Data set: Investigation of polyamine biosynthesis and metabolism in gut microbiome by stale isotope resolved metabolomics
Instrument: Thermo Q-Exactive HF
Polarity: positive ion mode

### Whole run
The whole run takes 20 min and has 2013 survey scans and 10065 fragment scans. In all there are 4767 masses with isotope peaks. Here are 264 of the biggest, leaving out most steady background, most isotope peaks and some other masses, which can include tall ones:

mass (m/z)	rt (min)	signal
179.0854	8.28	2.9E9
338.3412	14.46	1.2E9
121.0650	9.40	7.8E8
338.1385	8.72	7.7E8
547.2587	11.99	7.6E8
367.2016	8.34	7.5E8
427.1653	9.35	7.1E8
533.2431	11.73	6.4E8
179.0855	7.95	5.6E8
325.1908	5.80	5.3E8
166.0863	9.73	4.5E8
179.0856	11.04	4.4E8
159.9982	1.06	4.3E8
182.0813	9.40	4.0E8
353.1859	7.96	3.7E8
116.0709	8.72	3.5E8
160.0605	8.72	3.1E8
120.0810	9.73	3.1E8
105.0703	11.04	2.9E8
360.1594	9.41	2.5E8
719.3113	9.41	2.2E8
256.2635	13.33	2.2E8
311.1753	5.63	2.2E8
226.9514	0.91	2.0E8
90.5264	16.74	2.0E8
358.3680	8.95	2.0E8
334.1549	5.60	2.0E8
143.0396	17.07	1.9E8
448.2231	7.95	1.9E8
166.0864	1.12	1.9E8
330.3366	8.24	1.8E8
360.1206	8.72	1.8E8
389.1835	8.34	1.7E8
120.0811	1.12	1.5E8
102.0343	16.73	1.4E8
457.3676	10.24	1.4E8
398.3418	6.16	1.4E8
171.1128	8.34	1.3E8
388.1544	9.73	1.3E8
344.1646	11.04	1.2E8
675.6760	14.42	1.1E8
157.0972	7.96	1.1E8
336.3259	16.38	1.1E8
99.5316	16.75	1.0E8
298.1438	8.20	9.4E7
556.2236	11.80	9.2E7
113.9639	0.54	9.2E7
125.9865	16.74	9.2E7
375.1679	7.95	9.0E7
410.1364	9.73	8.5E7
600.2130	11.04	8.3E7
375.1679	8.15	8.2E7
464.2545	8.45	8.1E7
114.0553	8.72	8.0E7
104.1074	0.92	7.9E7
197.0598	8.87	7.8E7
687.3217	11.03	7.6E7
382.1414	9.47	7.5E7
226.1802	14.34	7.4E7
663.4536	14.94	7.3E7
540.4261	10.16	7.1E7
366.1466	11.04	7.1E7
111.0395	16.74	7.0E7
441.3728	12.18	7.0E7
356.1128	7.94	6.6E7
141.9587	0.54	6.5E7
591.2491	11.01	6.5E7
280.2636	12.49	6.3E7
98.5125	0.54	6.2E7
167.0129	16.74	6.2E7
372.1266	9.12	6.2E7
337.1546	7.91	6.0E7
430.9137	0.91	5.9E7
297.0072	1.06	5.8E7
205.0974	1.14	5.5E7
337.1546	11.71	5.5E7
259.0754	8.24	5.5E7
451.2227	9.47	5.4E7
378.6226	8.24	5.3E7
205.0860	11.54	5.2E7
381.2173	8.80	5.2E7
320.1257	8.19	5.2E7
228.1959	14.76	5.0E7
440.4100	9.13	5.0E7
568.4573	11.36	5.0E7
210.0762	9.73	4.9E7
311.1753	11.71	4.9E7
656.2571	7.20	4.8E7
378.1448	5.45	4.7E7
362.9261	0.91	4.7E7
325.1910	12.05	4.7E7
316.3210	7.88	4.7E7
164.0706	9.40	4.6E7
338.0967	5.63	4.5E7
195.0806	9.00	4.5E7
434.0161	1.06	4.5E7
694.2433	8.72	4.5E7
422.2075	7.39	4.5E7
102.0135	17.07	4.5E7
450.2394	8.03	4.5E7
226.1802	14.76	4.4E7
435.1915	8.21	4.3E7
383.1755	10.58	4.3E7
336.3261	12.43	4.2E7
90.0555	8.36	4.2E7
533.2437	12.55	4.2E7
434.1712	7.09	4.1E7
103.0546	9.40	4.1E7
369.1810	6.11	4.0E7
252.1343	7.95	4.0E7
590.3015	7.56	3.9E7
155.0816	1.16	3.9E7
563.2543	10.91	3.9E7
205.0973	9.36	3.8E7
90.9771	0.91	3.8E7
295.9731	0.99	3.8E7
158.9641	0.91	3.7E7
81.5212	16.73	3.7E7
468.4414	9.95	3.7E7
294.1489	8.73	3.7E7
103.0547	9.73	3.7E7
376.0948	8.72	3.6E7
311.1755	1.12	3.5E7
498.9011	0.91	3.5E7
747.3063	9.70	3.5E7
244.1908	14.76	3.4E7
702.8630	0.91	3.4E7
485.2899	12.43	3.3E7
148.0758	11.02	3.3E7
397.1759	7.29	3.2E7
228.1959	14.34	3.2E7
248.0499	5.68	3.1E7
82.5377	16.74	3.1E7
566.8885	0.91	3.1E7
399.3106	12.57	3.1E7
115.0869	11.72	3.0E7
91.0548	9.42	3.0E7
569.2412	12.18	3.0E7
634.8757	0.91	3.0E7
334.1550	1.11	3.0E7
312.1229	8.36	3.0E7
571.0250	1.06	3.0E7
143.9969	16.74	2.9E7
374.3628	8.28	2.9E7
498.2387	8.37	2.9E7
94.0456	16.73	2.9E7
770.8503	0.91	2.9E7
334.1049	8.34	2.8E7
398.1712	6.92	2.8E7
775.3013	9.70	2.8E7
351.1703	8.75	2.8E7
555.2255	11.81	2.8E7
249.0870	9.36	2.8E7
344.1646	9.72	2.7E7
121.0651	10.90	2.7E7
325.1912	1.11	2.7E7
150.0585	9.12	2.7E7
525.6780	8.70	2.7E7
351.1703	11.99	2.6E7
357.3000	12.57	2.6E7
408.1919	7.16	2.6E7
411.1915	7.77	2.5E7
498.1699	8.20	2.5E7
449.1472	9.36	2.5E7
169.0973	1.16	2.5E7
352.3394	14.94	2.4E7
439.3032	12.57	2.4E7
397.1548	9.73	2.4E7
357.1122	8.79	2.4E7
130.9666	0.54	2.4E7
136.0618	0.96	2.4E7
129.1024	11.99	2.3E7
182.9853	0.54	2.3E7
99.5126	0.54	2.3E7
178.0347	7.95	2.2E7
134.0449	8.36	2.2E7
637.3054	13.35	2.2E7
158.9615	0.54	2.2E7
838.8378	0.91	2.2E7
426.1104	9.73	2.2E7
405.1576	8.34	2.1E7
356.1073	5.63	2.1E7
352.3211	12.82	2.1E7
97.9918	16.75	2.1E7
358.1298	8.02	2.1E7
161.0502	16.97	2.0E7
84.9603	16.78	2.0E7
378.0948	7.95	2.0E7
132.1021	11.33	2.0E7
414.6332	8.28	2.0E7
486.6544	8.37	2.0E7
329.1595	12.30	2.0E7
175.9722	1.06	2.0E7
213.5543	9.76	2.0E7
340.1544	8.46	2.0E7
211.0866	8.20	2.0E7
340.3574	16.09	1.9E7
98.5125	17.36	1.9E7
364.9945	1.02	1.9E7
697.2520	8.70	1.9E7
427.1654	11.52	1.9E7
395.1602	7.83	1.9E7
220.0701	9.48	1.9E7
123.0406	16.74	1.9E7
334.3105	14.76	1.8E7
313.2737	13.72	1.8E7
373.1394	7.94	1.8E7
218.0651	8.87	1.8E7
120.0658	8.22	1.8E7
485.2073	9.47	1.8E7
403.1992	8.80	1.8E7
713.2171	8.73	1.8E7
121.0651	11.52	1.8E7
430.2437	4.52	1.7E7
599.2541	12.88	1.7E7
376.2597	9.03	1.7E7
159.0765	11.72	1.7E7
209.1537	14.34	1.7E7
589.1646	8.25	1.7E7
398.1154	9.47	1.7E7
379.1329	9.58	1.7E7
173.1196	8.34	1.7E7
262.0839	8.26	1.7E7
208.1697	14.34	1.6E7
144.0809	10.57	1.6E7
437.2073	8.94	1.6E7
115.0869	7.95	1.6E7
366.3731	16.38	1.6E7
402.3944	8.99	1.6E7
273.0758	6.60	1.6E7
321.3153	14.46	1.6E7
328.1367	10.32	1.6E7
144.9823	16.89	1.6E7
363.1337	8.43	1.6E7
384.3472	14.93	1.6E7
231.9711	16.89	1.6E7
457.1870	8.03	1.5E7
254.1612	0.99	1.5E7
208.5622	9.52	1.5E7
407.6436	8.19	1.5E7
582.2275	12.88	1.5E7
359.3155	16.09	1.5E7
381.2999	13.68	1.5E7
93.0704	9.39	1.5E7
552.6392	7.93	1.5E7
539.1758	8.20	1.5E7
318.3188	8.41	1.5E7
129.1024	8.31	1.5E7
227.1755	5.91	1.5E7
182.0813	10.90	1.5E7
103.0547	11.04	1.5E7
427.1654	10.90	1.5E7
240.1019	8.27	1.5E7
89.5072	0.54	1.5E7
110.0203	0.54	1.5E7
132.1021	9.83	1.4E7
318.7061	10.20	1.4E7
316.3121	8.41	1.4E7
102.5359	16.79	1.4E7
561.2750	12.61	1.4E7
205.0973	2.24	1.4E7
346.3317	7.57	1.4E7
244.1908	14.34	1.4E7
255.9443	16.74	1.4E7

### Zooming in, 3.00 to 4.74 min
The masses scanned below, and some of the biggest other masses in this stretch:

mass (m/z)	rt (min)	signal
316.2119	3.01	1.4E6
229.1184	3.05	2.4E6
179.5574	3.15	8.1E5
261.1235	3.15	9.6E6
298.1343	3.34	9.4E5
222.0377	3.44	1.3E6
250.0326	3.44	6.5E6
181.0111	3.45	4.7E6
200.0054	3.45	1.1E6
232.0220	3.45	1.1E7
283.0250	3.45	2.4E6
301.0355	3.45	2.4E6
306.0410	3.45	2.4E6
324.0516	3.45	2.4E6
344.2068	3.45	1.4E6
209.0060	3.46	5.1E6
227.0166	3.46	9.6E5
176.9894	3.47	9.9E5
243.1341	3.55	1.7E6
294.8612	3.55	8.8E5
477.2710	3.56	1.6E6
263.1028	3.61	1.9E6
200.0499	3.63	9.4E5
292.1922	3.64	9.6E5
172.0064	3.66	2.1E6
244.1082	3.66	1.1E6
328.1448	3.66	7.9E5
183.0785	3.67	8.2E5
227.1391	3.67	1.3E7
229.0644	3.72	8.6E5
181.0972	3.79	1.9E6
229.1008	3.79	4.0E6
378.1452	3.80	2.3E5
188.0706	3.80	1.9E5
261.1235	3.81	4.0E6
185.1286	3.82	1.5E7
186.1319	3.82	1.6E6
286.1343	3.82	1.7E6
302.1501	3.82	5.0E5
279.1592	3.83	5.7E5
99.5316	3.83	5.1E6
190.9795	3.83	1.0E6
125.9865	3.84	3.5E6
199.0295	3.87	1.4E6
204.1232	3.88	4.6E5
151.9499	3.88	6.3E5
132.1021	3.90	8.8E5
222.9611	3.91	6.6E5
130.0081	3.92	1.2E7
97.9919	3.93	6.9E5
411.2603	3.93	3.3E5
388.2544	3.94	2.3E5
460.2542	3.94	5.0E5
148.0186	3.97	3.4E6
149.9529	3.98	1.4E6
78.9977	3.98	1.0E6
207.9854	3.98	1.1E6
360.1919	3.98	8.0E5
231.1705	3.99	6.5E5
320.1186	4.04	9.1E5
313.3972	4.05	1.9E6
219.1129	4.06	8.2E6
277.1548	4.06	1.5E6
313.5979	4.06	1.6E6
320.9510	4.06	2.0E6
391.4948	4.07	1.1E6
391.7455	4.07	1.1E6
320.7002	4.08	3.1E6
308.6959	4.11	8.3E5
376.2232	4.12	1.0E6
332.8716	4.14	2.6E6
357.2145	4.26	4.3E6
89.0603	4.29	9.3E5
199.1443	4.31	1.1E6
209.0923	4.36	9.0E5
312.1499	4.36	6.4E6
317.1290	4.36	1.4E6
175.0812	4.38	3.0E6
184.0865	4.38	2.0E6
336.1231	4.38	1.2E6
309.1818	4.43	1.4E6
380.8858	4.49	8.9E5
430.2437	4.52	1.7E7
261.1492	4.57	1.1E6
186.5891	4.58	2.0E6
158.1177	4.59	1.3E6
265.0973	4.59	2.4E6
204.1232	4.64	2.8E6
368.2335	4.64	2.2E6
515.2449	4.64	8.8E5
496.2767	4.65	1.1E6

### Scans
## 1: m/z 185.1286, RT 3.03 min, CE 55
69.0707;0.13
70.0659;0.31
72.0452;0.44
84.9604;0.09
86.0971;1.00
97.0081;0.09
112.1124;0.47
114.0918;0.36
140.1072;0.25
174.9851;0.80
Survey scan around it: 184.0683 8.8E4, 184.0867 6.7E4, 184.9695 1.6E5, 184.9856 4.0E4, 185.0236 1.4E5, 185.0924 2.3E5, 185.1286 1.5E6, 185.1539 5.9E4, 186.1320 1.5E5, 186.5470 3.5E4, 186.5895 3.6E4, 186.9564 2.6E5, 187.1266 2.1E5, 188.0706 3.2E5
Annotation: Ion formula C9H17N2O2+; adduct and structure open. Estimated probability 0.98. Likely class: Carboxylic acids and derivatives.
Annotated peaks:
  140.1072 = C8H14NO+
  114.0918 = C6H12NO+
  112.1124 = C7H14N+
  86.0971 = C5H12N+
  72.0452 = C3H6NO+
  70.0659 = C4H8N+
  69.0707 = C5H9+
Structure candidates for C9H16N2O2 [M+H]+, most likely first:
  3-methyl-6-(2-methylpropyl)piperazine-2,5-dione, CC(C)CC1NC(=O)C(C)NC1=O 0.18
  not listed 0.82

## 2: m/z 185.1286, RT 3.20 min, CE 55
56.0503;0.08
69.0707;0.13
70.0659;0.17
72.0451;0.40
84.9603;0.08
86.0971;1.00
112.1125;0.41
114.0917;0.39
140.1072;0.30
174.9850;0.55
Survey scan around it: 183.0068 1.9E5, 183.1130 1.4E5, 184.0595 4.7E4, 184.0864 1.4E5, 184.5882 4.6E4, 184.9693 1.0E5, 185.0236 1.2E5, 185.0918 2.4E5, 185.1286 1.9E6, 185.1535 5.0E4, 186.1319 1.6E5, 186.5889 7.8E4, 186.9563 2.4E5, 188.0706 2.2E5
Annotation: Ion formula C9H17N2O2+; adduct and structure open. Estimated probability 0.98. Likely class: Carboxylic acids and derivatives.
Annotated peaks:
  140.1072 = C8H14NO+
  114.0917 = C6H12NO+
  112.1125 = C7H14N+
  86.0971 = C5H12N+
  72.0451 = C3H6NO+
  70.0659 = C4H8N+
  69.0707 = C5H9+
  56.0503 = C3H6N+
Structure candidates for C9H16N2O2 [M+H]+, most likely first:
  3-methyl-6-(2-methylpropyl)piperazine-2,5-dione, CC(C)CC1NC(=O)C(C)NC1=O 0.18
  not listed 0.82

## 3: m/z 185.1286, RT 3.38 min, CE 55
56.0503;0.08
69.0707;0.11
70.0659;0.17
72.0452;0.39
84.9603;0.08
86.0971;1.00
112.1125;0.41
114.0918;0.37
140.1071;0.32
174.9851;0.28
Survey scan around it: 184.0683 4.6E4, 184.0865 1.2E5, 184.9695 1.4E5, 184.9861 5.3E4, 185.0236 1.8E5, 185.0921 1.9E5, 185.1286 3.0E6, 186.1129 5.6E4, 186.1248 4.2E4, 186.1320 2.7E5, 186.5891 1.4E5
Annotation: Ion formula C9H17N2O2+; adduct and structure open. Estimated probability 0.98. Likely class: Carboxylic acids and derivatives.
Annotated peaks:
  140.1071 = C8H14NO+
  114.0918 = C6H12NO+
  112.1125 = C7H14N+
  86.0971 = C5H12N+
  72.0452 = C3H6NO+
  70.0659 = C4H8N+
  69.0707 = C5H9+
  56.0503 = C3H6N+
Structure candidates for C9H16N2O2 [M+H]+, most likely first:
  3-methyl-6-(2-methylpropyl)piperazine-2,5-dione, CC(C)CC1NC(=O)C(C)NC1=O 0.18
  not listed 0.82

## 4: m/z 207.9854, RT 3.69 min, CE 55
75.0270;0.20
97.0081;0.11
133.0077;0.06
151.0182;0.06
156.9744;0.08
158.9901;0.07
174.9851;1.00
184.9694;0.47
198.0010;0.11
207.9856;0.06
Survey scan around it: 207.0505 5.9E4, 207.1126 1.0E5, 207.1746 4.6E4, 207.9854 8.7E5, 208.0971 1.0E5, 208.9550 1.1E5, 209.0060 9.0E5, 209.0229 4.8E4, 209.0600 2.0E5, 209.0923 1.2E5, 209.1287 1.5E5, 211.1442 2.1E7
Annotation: Likely inorganic or metal-containing ion. This scan alone may not settle the call. Estimated probability 0.78.

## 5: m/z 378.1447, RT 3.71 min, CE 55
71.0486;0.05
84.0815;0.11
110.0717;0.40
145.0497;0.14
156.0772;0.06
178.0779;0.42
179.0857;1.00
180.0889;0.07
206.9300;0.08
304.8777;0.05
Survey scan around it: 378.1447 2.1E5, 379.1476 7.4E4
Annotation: C21H20N3O4+; most likely C21H19N3O4 as [M+H]+. No structure assigned. Estimated probability 0.93.
Annotated peaks:
  179.0857 = C14H11+
  178.0779 = C14H10+•
  156.0772 = C6H10N3O2+
  145.0497 = C6H9O4+
  110.0717 = C5H8N3+
  84.0815 = C5H10N+
  71.0486 = C4H7O+
Structure candidates for C21H19N3O4 [M+H]+, most likely first:
  O=C(NC(Cc1cnc[nH]1)C(=O)O)OCC1c2ccccc2-c2ccccc21 0.54
  NC(Cc1cnc[nH]1)(C(=O)O)C(=O)OCC1c2ccccc2-c2ccccc21 0.04
  O=C(NC(Cc1ccn[nH]1)C(=O)O)OCC1c2ccccc2-c2ccccc21 0.04
  O=C(NC(Cn1cccn1)C(=O)O)OCC1c2ccccc2-c2ccccc21 0.03
  not listed 0.35

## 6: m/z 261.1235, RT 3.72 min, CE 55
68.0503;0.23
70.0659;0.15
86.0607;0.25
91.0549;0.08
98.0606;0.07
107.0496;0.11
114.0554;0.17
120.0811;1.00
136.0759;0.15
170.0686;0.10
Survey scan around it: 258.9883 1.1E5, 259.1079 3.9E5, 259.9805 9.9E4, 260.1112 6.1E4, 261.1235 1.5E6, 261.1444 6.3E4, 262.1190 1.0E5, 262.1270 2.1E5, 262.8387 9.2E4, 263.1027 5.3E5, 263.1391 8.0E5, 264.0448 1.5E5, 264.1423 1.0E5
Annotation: C14H17N2O3+; most likely C14H16N2O3 as [M+H]+. No structure assigned. Estimated probability 0.92. Likely class: Carboxylic acids and derivatives.
Annotated peaks:
  170.0686 = C7H10N2O3+•
  136.0759 = C8H10NO+
  120.0811 = C8H10N+
  114.0554 = C5H8NO2+
  107.0496 = C7H7O+
  98.0606 = C5H8NO+
  91.0549 = C7H7+
  86.0607 = C4H8NO+
  70.0659 = C4H8N+
  68.0503 = C4H6N+

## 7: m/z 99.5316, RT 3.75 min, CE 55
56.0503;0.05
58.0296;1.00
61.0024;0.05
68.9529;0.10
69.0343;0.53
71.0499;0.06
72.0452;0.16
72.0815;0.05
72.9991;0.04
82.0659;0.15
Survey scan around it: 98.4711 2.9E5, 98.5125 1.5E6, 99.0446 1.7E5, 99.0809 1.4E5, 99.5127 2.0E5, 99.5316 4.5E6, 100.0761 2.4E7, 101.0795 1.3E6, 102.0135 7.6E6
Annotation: Not annotated. The spectrum may be mixed.

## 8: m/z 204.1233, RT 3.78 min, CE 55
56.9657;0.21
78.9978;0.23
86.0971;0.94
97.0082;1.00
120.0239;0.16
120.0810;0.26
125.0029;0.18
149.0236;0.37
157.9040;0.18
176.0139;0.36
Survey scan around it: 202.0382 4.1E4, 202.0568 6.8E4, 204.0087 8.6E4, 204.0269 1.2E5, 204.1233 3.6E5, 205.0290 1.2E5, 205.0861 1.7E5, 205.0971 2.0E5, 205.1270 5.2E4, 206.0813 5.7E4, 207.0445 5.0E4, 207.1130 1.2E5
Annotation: Ion formula C9H18NO4+; adduct and structure open. Some main peaks are unassigned, so the spectrum may be mixed.

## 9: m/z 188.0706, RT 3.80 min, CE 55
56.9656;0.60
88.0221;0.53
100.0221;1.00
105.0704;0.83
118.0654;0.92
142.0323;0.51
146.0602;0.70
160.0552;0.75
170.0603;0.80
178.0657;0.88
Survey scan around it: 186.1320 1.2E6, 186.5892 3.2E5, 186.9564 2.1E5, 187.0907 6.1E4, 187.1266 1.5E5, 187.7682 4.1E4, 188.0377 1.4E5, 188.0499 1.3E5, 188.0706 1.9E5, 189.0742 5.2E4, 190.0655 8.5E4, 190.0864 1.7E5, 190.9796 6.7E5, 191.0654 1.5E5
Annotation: Ion formula C11H10NO2+; adduct and structure open. The spectrum may be mixed.

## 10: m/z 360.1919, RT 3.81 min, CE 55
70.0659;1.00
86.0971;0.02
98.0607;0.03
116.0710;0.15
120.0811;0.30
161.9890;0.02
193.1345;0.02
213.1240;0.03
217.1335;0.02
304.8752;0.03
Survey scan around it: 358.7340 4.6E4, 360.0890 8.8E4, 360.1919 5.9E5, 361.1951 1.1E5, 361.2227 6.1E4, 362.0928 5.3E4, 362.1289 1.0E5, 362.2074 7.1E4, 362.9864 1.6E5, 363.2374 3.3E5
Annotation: C19H26N3O4+; most likely C19H25N3O4 as [M+H]+. No structure assigned. Estimated probability 0.99. Likely class: Polypeptides.
Annotated peaks:
  120.0811 = C8H10N+
  116.0710 = C5H10NO2+
  70.0659 = C4H8N+
Structure candidates for C19H25N3O4 [M+H]+, most likely first:
  Phe-Pro-Pro, NC(Cc1ccccc1)C(=O)N1CCCC1C(=O)N1CCCC1C(=O)O 0.32
  not listed 0.68

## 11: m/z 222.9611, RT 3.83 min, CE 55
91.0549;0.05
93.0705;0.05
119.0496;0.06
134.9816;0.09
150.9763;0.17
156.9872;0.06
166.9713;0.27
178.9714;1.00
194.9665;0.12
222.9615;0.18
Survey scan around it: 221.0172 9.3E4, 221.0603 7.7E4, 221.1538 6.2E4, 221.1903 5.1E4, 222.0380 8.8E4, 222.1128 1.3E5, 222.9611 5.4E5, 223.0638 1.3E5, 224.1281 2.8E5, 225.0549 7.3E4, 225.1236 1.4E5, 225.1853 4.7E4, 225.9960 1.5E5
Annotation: Likely inorganic or metal-containing ion. Estimated probability 0.80.

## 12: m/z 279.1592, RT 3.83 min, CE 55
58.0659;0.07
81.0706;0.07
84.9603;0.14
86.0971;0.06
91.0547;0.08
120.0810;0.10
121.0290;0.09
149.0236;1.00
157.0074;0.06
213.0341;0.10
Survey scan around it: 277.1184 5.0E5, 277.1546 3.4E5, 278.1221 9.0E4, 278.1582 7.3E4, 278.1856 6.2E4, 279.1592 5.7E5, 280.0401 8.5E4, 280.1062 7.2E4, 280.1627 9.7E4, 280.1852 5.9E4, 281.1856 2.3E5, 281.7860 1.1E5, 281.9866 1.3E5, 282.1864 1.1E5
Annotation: C16H23O4+; most likely C16H22O4 as [M+H]+. No structure assigned. Estimated probability 0.90. Likely class: Benzene and substituted derivatives.
Annotated peaks:
  149.0236 = C8H5O3+
  121.0290 = C7H5O2+
  91.0547 = C7H7+
  81.0706 = C6H9+
Structure candidates for C16H22O4 [M+H]+, most likely first:
  Dibutyl phthalate, CCCCOC(=O)c1ccccc1C(=O)OCCCC 0.35
  Diisobutyl phthalate, CC(C)COC(=O)c1ccccc1C(=O)OCC(C)C 0.08
  Octyl hydrogen phthalate, CCCCCCCCOC(=O)c1ccccc1C(=O)O 0.04
  Butyl isobutyl phthalate, CCCCOC(=O)c1ccccc1C(=O)OCC(C)C 0.04
  2-Methyl butyl propyl phthalate, CCCOC(=O)c1ccccc1C(=O)OCC(C)CC 0.04
  not listed 0.45

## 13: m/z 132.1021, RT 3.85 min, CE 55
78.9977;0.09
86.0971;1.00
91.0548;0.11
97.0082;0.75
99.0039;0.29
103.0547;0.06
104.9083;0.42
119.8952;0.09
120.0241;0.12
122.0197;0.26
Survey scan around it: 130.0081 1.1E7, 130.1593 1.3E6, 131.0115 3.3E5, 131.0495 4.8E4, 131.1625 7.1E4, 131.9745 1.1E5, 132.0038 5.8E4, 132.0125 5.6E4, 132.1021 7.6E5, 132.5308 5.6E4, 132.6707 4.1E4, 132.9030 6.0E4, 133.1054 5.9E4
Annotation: C6H14NO2+; most likely C6H13NO2 as [M+H]+. No structure assigned. Some main peaks are unassigned, so the spectrum may be mixed.

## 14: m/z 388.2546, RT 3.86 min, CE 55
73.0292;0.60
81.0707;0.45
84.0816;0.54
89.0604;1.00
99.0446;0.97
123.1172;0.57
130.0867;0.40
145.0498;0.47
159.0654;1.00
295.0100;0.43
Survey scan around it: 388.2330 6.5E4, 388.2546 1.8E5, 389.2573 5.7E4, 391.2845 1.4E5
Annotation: Tentative composition C16H38NO9+. This scan alone may not settle the call. Estimated probability 0.75.
Annotated peaks:
  159.0654 = C7H11O4+
  145.0498 = C6H9O4+
  123.1172 = C9H15+
  99.0446 = C5H7O2+
  89.0604 = C4H9O2+
  81.0707 = C6H9+
  73.0292 = C3H5O2+

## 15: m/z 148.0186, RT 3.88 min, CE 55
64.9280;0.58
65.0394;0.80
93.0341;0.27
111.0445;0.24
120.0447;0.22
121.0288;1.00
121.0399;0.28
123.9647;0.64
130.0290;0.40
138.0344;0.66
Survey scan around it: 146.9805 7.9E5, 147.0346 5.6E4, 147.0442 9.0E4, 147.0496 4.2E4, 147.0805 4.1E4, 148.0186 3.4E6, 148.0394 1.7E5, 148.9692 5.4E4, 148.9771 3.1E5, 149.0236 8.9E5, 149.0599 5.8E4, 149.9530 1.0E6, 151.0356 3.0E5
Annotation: No annotation.

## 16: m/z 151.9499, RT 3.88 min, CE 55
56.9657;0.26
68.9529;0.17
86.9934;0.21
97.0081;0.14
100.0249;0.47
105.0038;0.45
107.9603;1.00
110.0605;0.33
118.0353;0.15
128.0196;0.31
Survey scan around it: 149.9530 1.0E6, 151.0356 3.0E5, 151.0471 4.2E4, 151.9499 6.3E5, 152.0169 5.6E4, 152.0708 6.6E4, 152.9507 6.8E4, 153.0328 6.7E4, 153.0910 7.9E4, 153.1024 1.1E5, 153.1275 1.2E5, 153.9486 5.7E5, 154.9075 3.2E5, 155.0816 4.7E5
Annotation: Losses from the precursor: CO2 to 107.9603.

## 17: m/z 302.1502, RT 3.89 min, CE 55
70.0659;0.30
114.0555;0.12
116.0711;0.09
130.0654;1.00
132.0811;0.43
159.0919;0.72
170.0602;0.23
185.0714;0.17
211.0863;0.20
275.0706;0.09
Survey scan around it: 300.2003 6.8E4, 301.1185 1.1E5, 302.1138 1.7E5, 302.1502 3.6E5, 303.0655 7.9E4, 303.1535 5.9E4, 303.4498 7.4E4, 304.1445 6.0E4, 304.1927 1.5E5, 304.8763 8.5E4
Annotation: Tentatively trp-pro, NC(Cc1c[nH]c2ccccc12)C(=O)N1CCCC1C(=O)O or a related isomer (C16H19N3O3, [M+H]+). Estimated probability 0.61. Likely class: Carboxylic acids and derivatives.
Annotated peaks:
  185.0714 = C11H9N2O+
  170.0602 = C11H8NO+
  159.0919 = C10H11N2+
  132.0811 = C9H10N+
  130.0654 = C9H8N+
  116.0711 = C5H10NO2+
  114.0555 = C5H8NO2+
  70.0659 = C4H8N+

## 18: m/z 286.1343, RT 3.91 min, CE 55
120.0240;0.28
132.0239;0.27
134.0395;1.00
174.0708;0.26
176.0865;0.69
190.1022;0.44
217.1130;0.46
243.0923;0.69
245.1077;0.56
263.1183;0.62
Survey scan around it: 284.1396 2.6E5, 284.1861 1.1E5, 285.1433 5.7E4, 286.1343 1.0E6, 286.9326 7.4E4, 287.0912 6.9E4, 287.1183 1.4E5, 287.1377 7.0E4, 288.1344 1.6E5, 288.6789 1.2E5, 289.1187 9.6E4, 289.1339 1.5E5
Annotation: Unknown.

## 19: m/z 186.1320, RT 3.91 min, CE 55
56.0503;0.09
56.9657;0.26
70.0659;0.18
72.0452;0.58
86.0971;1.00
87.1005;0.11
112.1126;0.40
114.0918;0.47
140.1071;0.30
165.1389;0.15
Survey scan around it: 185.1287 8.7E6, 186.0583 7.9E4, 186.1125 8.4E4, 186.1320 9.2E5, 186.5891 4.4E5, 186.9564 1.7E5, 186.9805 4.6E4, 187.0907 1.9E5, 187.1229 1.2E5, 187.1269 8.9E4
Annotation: Ion formula C9H17N2O2+; adduct and structure open. Estimated probability 0.96. Likely class: Carboxylic acids and derivatives. What was isolated is the M+1 isotope of that ion.

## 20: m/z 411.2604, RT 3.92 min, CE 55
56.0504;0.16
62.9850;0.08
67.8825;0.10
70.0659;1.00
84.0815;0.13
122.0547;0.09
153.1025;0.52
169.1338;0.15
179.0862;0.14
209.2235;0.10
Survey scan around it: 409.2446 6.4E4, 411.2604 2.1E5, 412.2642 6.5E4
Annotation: Fragments with one fitting formula: 169.1338 C9H17N2O+, 153.1025 C8H13N2O+, 84.0815 C5H10N+, 70.0659 C4H8N+. Often a marker: 70.0659 (proline immonium); isomers are possible. Tentative formulas, best first: C20H35N4O5+, score 0.41.

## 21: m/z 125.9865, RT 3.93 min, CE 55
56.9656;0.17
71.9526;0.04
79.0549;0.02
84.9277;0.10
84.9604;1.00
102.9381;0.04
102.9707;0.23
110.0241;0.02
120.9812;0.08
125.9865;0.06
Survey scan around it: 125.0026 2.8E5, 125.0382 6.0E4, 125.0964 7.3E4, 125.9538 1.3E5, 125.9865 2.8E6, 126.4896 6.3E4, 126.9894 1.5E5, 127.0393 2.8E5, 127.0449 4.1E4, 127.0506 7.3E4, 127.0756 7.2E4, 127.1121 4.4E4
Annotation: Likely calcium adduct ion: CaC3H4NO2+. Estimated probability 0.65.

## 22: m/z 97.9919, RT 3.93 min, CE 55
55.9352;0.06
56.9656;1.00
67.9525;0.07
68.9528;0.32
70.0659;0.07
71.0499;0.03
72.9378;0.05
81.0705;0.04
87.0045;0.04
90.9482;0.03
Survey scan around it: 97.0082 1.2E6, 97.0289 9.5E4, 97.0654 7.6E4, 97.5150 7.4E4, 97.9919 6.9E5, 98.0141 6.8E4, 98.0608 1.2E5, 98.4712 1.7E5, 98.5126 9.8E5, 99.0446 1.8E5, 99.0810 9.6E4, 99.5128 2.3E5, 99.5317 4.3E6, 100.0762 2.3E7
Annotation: Likely inorganic or metal-containing ion. Estimated probability 0.80. The spectrum may be mixed.

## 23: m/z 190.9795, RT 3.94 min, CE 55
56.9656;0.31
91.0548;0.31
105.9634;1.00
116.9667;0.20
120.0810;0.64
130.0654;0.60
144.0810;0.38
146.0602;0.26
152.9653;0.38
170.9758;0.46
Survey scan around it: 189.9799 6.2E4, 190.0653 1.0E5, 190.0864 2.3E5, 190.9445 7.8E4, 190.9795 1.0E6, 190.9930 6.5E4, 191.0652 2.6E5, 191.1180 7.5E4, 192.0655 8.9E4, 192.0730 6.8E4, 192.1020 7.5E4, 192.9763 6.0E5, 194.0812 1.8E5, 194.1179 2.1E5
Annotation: No confident match or formula.

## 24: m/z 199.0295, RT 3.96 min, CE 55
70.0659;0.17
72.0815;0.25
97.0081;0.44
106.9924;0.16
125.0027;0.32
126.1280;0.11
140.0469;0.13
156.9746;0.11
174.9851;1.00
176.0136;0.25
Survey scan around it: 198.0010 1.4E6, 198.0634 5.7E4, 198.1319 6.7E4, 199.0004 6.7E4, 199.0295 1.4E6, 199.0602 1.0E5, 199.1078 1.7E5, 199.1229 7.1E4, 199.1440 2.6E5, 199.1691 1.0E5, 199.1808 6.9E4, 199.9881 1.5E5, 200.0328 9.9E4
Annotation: Unknown.

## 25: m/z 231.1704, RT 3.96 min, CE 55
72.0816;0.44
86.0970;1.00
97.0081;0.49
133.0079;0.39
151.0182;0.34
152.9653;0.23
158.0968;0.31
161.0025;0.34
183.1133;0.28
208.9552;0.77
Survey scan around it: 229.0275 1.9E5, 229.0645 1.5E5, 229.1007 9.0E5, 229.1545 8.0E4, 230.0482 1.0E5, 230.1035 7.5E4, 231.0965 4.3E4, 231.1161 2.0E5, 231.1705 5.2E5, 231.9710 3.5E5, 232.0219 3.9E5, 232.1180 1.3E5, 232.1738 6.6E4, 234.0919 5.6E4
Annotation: Tentative composition C11H23N2O3+. Some main peaks are unassigned, so the spectrum may be mixed.

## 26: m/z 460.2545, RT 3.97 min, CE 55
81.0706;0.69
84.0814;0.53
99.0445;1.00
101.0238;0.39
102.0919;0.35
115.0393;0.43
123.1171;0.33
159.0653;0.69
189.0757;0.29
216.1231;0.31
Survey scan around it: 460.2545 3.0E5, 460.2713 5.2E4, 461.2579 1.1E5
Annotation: Fragments with one fitting formula: 123.1171 C9H15+, 115.0393 C5H7O3+, 102.0919 C5H12NO+, 101.0238 C4H5O3+, 99.0445 C5H7O2+, 84.0814 C5H10N+, 81.0706 C6H9+. Often a marker: 84.0814 (lysine or pipecolate immonium); isomers are possible.

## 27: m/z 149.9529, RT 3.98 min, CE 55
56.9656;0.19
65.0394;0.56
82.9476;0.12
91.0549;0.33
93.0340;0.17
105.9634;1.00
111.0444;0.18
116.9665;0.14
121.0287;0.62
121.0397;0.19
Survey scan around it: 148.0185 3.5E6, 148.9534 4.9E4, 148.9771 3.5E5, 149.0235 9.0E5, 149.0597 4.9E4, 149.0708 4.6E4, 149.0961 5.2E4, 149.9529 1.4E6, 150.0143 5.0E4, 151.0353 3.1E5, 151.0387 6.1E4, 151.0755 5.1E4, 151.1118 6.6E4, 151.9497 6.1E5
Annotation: Losses from the precursor: CO2 to 105.9634.

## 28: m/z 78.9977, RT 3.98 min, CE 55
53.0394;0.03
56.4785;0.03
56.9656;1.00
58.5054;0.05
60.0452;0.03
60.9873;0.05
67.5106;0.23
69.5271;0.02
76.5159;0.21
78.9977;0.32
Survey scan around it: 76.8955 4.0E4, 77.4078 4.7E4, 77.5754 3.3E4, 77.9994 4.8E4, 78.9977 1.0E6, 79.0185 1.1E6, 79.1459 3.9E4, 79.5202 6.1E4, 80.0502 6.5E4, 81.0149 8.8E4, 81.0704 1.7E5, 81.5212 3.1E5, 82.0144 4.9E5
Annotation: Likely inorganic or metal-containing ion. Estimated probability 0.80. The spectrum may be mixed.

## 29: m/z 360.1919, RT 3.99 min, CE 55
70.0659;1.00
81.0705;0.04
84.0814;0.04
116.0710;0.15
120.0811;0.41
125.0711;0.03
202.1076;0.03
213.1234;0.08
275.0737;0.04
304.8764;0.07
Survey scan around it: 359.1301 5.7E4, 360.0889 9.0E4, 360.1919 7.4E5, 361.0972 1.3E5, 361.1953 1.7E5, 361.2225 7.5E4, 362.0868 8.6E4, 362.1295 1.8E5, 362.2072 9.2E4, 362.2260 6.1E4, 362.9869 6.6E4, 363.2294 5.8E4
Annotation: C19H26N3O4+; most likely C19H25N3O4 as [M+H]+. No structure assigned. Estimated probability 0.99. Likely class: Polypeptides.
Annotated peaks:
  213.1234 = C10H17N2O3+
  120.0811 = C8H10N+
  116.0710 = C5H10NO2+
  84.0814 = C5H10N+
  81.0705 = C6H9+
  70.0659 = C4H8N+
Structure candidates for C19H25N3O4 [M+H]+, most likely first:
  Phe-Pro-Pro, NC(Cc1ccccc1)C(=O)N1CCCC1C(=O)N1CCCC1C(=O)O 0.32
  not listed 0.68

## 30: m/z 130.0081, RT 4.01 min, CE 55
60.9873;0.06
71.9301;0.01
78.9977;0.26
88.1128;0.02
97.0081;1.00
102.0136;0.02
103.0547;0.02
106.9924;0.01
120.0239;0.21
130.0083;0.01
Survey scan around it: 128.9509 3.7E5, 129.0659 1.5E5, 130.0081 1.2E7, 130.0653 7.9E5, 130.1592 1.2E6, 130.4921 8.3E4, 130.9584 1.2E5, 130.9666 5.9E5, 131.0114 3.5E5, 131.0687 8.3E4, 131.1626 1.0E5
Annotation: Likely aluminium adduct ion: AlC3H5NO3+. Estimated probability 0.52.

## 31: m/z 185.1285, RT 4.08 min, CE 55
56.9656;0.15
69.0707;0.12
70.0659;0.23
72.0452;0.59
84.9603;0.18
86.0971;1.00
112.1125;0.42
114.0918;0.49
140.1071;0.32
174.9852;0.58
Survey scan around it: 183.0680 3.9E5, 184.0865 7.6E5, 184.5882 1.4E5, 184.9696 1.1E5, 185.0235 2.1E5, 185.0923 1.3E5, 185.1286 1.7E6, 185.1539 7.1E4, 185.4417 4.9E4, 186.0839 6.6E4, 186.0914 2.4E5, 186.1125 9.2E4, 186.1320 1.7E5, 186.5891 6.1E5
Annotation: Ion formula C9H17N2O2+; adduct and structure open. Estimated probability 0.98. Likely class: Carboxylic acids and derivatives.
Annotated peaks:
  140.1071 = C8H14NO+
  114.0918 = C6H12NO+
  112.1125 = C7H14N+
  86.0971 = C5H12N+
  72.0452 = C3H6NO+
  70.0659 = C4H8N+
  69.0707 = C5H9+
Structure candidates for C9H16N2O2 [M+H]+, most likely first:
  3-methyl-6-(2-methylpropyl)piperazine-2,5-dione, CC(C)CC1NC(=O)C(C)NC1=O 0.18
  not listed 0.82

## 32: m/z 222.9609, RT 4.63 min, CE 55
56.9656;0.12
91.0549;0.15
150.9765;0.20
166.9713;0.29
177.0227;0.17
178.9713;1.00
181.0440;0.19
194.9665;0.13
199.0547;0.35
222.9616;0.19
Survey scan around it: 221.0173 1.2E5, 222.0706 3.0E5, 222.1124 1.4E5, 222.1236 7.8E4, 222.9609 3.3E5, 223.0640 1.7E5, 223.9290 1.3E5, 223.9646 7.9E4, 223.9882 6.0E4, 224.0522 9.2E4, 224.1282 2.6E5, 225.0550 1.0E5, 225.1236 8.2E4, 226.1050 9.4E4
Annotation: Likely inorganic or metal-containing ion. Estimated probability 0.80.

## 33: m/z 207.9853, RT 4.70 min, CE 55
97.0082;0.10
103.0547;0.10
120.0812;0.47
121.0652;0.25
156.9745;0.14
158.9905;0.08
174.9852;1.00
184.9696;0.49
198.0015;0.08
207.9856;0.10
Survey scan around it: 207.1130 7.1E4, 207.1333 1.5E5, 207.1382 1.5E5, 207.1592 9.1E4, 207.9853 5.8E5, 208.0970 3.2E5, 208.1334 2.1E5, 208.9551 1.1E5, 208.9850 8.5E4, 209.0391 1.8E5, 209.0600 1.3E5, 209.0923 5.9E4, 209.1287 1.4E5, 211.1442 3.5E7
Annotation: Likely inorganic or metal-containing ion. This scan alone may not settle the call. Estimated probability 0.78. The spectrum may be mixed.

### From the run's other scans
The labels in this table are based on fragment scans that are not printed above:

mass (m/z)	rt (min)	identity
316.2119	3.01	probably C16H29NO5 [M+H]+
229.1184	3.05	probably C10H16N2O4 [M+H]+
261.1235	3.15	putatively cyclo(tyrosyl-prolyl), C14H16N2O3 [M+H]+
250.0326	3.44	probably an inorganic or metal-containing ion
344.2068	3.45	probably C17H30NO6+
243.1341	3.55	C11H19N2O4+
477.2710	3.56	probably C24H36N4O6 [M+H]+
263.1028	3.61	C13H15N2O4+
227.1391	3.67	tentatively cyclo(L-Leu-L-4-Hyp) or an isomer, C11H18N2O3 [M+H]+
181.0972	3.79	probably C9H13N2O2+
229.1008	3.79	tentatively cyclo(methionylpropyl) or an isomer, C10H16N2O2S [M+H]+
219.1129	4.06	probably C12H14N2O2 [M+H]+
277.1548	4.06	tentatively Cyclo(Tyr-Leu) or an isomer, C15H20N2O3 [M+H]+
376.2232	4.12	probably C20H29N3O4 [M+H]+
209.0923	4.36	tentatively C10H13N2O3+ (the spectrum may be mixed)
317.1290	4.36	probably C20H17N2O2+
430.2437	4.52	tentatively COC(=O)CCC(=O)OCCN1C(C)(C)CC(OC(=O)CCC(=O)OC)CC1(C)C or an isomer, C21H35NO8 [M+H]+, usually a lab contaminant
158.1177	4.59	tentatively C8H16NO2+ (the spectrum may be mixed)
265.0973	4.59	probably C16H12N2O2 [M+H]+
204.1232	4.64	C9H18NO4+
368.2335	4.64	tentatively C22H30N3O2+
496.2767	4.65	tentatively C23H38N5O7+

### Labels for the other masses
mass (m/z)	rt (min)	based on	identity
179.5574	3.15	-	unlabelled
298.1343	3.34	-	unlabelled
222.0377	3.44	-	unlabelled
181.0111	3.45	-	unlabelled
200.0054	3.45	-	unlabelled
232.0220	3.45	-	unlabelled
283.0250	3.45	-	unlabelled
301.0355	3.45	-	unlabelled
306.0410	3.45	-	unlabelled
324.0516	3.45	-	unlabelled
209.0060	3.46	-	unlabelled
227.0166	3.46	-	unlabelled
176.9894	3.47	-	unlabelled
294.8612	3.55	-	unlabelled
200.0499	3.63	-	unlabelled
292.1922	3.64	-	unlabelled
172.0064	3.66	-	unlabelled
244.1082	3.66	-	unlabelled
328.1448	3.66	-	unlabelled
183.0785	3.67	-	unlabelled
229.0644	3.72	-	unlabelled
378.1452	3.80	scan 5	probably C21H19N3O4 [M+H]+
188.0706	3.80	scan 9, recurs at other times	probably C11H10NO2+ (the spectrum may be mixed) (perhaps background, or a peak's tail)
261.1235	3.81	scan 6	probably C14H16N2O3 [M+H]+
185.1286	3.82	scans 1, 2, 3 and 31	C9H17N2O2+
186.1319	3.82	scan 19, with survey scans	probably an isotope peak of 185.1286
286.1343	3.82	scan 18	unlabelled
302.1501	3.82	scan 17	tentatively trp-pro or an isomer, C16H19N3O3 [M+H]+
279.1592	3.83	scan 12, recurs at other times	probably C16H22O4 [M+H]+ (perhaps background, or a peak's tail)
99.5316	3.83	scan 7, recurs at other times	unlabelled (perhaps background, or a peak's tail)
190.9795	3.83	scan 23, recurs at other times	unlabelled (perhaps background, or a peak's tail)
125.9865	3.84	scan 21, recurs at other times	probably a calcium adduct ion (perhaps background, or a peak's tail)
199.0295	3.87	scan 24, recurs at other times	unlabelled (perhaps background, or a peak's tail)
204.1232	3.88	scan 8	probably C9H18NO4+ (the spectrum may be mixed)
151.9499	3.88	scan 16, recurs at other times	unlabelled (perhaps background, or a peak's tail)
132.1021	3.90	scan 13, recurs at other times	probably C6H13NO2 [M+H]+ (the spectrum may be mixed) (perhaps background, or a peak's tail)
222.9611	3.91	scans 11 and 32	probably an inorganic or metal-containing ion
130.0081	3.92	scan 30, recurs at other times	probably an aluminium adduct ion (perhaps background, or a peak's tail)
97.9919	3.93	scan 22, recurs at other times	probably an inorganic or metal-containing ion (perhaps background, or a peak's tail)
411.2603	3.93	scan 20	unlabelled
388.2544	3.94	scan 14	tentatively C16H38NO9+
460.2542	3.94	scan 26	unlabelled
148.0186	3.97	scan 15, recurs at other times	unlabelled (perhaps background, or a peak's tail)
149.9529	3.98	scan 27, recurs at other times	unlabelled (perhaps background, or a peak's tail)
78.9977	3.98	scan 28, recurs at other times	probably an inorganic or metal-containing ion (perhaps background, or a peak's tail)
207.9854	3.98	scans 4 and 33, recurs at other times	probably an inorganic or metal-containing ion (perhaps background, or a peak's tail)
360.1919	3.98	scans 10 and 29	probably C19H25N3O4 [M+H]+
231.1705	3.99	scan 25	tentatively C11H23N2O3+ (the spectrum may be mixed)
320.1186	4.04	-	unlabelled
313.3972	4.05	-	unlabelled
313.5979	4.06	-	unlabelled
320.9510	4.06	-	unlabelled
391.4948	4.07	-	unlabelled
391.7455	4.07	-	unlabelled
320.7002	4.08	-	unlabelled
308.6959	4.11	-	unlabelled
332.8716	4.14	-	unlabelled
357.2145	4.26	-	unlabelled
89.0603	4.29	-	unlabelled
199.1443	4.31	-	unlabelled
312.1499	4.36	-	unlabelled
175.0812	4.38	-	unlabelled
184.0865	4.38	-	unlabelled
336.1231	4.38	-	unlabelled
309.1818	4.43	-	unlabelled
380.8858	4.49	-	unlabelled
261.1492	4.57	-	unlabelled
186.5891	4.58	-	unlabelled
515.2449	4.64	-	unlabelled